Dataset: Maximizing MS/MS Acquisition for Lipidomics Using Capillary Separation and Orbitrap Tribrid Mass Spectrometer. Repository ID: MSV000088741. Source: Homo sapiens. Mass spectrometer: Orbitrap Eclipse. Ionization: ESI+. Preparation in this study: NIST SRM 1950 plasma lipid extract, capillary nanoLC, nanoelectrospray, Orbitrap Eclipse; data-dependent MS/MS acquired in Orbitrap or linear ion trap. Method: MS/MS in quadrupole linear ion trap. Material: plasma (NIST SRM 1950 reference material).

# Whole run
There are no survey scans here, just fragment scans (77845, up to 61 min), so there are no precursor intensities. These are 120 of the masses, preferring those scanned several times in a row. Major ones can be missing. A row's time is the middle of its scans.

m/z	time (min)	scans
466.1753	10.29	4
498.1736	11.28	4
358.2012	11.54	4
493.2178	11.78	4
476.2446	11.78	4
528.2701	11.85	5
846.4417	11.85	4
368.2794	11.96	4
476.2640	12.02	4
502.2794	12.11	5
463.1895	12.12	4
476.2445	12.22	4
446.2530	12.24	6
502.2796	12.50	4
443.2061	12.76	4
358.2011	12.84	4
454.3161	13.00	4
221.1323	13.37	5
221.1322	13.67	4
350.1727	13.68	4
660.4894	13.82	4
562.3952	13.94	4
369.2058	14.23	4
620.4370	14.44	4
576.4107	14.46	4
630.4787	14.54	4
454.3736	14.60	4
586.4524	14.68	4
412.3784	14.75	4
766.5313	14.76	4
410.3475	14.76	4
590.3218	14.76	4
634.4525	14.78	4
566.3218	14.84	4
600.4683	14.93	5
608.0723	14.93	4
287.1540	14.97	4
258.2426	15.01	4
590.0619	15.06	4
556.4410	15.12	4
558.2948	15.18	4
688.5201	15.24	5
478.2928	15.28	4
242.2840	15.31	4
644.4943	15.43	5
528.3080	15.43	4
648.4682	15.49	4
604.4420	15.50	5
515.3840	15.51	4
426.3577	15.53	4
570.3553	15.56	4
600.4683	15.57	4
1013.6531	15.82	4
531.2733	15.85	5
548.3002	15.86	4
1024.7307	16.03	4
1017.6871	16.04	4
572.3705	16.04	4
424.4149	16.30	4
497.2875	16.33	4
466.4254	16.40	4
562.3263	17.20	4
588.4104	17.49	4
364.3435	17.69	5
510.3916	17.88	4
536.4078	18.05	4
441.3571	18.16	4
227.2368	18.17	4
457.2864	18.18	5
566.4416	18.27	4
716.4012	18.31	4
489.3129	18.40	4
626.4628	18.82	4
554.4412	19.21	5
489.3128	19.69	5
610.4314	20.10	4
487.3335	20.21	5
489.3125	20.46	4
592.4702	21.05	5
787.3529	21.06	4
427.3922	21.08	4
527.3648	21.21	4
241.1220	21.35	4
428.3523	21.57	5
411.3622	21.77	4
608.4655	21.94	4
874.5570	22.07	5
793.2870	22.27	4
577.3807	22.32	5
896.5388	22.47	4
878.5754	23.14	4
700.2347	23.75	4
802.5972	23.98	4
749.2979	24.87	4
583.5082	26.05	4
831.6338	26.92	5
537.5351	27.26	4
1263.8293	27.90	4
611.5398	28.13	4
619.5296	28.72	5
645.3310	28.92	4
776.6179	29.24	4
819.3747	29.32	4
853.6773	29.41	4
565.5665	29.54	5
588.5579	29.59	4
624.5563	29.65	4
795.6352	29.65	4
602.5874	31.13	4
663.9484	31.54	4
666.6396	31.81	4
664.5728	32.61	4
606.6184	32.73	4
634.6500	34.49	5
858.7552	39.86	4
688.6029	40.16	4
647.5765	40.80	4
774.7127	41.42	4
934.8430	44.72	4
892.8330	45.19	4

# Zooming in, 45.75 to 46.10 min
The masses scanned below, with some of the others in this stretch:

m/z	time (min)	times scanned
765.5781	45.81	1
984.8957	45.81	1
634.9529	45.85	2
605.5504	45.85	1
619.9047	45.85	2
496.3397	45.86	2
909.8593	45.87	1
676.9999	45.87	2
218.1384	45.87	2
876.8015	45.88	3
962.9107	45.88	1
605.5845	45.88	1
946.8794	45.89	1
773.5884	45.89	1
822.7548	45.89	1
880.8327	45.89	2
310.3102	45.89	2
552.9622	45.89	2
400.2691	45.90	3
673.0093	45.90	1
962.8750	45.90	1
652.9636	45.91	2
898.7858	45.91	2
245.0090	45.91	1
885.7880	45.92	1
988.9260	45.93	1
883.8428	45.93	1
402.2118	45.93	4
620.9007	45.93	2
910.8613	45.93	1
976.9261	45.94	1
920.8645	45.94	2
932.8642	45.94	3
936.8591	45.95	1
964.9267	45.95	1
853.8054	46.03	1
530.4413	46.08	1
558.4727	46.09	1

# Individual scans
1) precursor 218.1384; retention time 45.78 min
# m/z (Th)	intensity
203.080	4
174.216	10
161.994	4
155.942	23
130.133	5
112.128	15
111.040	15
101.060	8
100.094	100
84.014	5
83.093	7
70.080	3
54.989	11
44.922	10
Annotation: Tentative composition C10H20NO4+. Some main peaks are unassigned, so the spectrum may be mixed.

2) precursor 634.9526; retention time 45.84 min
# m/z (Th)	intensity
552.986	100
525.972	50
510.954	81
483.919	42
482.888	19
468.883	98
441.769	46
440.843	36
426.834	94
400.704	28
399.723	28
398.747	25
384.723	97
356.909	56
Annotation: Reads as inorganic or metal-containing ion. Confidence 0.65.

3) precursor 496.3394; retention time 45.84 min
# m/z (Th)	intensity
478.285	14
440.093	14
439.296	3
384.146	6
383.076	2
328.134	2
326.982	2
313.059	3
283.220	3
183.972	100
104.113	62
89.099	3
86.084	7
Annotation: Ion formula C24H51NO7P+; adduct and structure open. This scan alone may not settle the call. Some main peaks are unassigned, so the spectrum may be mixed.

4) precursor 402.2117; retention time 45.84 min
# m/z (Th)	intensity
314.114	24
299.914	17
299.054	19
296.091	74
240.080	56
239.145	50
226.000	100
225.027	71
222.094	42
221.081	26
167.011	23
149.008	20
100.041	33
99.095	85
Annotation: Reads as siloxane background ion. This scan alone may not settle the call. Confidence 0.93.

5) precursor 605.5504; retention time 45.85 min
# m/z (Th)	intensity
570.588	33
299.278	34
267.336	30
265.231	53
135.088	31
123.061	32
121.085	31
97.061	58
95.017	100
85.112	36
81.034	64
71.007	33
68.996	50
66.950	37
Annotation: Ion formula C39H73O4+; adduct and structure open. This scan alone may not settle the call.

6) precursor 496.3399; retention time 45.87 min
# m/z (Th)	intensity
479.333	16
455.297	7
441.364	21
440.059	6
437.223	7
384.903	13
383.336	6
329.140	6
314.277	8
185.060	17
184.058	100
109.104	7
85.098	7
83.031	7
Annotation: Tentative composition C24H51NO7P+.

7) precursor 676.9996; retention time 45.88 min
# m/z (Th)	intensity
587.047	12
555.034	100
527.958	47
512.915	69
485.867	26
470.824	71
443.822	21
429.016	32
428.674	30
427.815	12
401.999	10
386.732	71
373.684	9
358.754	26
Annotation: Reads as inorganic or metal-containing ion. Confidence 0.65.

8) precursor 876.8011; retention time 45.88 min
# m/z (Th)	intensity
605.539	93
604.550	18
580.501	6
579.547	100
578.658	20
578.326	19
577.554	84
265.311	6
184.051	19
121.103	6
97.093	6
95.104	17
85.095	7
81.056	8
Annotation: Tentative composition C55H106NO6+.

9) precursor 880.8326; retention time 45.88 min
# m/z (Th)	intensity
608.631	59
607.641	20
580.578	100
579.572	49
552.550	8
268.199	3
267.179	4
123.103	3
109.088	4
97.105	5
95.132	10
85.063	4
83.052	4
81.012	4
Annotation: Ion formula C55H110NO6+; adduct and structure open. Confidence 0.98.
Peak formulas, by exact mass:
  m/z 267.179 C12H27O6+
  m/z 608.631 C40H82NO2+

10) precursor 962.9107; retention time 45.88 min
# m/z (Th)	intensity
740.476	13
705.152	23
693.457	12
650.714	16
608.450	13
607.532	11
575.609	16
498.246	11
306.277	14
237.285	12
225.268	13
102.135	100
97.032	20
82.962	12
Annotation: Tentative composition C61H120NO6+. Some main peaks are unassigned, so the spectrum may be mixed.

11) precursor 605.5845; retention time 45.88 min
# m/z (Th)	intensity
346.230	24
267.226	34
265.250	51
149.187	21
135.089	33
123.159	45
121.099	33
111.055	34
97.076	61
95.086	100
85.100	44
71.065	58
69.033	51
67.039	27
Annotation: Not annotated.

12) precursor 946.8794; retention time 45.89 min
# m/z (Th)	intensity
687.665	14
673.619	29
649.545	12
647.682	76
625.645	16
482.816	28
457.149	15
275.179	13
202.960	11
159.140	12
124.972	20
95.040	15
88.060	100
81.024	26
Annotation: Tentative composition C60H116NO6+.

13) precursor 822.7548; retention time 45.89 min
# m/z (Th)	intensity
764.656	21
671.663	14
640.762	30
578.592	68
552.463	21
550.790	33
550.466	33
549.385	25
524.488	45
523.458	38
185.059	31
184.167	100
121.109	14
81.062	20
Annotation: Tentative composition C51H100NO6+. Some main peaks are unassigned, so the spectrum may be mixed.

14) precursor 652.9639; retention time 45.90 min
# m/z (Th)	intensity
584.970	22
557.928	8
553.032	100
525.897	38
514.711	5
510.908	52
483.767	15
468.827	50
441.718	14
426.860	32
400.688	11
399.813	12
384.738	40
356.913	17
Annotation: Reads as inorganic or metal-containing ion. Confidence 0.65.

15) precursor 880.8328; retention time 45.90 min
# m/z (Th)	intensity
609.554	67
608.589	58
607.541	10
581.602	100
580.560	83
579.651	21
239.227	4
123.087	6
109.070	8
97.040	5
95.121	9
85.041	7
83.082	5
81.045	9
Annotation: Tentative composition C55H110NO6+. Some main peaks are unassigned, so the spectrum may be mixed.

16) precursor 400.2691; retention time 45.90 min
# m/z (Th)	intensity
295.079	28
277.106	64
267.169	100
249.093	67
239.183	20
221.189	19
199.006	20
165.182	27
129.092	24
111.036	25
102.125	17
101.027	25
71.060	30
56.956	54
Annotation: Tentative composition C21H38NO6+. Some main peaks are unassigned, so the spectrum may be mixed.

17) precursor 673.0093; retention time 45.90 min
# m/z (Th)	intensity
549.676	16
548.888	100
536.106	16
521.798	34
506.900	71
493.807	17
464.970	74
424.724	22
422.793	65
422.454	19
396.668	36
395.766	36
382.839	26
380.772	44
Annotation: Reads as inorganic or metal-containing ion. Confidence 0.65.

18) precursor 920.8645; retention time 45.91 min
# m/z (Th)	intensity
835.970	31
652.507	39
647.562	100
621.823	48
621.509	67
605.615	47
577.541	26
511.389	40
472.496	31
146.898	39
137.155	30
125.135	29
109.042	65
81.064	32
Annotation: Tentative composition C58H114NO6+. Some main peaks are unassigned, so the spectrum may be mixed.

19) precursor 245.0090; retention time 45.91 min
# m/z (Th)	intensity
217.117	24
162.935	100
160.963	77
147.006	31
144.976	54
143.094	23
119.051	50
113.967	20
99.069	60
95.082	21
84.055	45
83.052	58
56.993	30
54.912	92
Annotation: Unknown.

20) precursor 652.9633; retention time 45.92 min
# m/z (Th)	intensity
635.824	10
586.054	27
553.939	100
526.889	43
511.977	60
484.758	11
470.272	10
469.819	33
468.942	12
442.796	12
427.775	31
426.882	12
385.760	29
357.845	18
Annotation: Reads as inorganic or metal-containing ion. Confidence 0.65.

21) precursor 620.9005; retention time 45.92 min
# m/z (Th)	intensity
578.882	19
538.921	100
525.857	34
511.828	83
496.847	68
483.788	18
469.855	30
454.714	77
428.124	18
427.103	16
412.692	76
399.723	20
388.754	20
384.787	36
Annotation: Reads as inorganic or metal-containing ion. Confidence 0.65.

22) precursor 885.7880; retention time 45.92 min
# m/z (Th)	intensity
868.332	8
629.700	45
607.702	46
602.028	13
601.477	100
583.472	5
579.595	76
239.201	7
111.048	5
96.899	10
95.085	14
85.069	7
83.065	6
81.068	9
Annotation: Tentative composition C55H106NaO6+. This ion alone may not settle the call.

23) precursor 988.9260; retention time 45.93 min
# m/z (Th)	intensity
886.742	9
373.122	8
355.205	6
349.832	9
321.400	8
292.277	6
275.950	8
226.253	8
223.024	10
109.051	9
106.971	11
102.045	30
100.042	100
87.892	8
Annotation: Tentative composition C63H122NO6+. Some main peaks are unassigned, so the spectrum may be mixed.

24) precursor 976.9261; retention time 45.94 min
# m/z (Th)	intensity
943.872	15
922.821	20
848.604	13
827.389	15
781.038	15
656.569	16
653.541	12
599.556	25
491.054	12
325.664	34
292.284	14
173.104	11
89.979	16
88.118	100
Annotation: Tentative composition C62H122NO6+. Some main peaks are unassigned, so the spectrum may be mixed.

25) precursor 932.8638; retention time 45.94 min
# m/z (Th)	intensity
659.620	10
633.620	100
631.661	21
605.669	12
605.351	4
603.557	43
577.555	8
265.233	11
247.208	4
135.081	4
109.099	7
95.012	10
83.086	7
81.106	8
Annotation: Tentative composition C59H114NO6+.

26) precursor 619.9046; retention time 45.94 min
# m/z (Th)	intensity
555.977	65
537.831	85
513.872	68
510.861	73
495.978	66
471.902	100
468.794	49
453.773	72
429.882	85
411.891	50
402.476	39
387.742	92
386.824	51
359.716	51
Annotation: Reads as inorganic or metal-containing ion. Confidence 0.65.

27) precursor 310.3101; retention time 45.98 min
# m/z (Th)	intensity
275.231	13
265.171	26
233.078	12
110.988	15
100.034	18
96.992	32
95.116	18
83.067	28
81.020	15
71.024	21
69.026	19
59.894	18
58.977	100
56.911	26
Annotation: No annotation.

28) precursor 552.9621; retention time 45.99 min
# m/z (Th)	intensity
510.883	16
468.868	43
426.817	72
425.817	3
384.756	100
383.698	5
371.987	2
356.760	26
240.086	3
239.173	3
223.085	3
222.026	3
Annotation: Reads as inorganic or metal-containing ion. Confidence 0.80.

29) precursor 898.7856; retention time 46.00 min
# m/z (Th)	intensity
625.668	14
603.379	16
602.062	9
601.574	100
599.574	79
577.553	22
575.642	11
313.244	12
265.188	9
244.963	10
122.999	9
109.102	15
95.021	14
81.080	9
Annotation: Tentative composition C57H104NO6+.
Peak formulas, by exact mass:
  m/z 577.553 C38H73O3+
  m/z 599.574 C41H75O2+
  m/z 601.574 C37H77O5+

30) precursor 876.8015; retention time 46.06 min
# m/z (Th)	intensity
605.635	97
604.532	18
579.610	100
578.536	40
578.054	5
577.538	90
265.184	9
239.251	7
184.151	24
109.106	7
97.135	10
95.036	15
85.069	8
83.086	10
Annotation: Tentative composition C55H106NO6+.

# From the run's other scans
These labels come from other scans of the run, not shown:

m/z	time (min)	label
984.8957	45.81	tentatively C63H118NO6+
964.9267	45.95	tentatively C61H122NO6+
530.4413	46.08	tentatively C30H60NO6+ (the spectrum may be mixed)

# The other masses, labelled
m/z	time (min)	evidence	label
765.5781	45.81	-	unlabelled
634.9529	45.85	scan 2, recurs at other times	probably an inorganic or metal-containing ion (perhaps background, or a peak's tail)
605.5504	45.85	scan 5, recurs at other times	probably C39H73O4+ (perhaps background, or a peak's tail)
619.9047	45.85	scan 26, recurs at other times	probably an inorganic or metal-containing ion (perhaps background, or a peak's tail)
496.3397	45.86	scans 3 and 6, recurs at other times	probably C24H51NO7P+ (the spectrum may be mixed) (perhaps background, or a peak's tail)
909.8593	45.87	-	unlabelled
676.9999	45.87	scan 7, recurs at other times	probably an inorganic or metal-containing ion (perhaps background, or a peak's tail)
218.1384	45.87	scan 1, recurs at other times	tentatively C10H20NO4+ (the spectrum may be mixed) (perhaps background, or a peak's tail)
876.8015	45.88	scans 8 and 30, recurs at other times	tentatively C55H106NO6+ (perhaps background, or a peak's tail)
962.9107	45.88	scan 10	tentatively C61H120NO6+ (the spectrum may be mixed)
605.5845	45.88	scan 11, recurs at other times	unlabelled (perhaps background, or a peak's tail)
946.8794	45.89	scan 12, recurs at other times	tentatively C60H116NO6+ (perhaps background, or a peak's tail)
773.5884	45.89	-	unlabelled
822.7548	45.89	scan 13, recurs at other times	tentatively C51H100NO6+ (the spectrum may be mixed) (perhaps background, or a peak's tail)
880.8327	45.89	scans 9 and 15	C55H110NO6+
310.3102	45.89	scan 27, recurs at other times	unlabelled (perhaps background, or a peak's tail)
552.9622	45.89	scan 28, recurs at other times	probably an inorganic or metal-containing ion (perhaps background, or a peak's tail)
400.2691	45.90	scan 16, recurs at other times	tentatively C21H38NO6+ (the spectrum may be mixed) (perhaps background, or a peak's tail)
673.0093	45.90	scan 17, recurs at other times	probably an inorganic or metal-containing ion (perhaps background, or a peak's tail)
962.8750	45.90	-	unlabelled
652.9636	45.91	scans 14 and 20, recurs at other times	probably an inorganic or metal-containing ion (perhaps background, or a peak's tail)
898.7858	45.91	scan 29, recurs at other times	tentatively C57H104NO6+ (perhaps background, or a peak's tail)
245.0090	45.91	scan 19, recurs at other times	unlabelled (perhaps background, or a peak's tail)
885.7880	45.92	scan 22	tentatively C55H106NaO6+
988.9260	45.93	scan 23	tentatively C63H122NO6+ (the spectrum may be mixed)
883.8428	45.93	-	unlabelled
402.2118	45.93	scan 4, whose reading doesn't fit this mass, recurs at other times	unlabelled (perhaps background, or a peak's tail)
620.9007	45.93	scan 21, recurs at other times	probably an inorganic or metal-containing ion (perhaps background, or a peak's tail)
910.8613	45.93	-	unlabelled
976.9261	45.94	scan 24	tentatively C62H122NO6+ (the spectrum may be mixed)
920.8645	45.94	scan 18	tentatively C58H114NO6+ (the spectrum may be mixed)
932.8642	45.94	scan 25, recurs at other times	tentatively C59H114NO6+ (perhaps background, or a peak's tail)
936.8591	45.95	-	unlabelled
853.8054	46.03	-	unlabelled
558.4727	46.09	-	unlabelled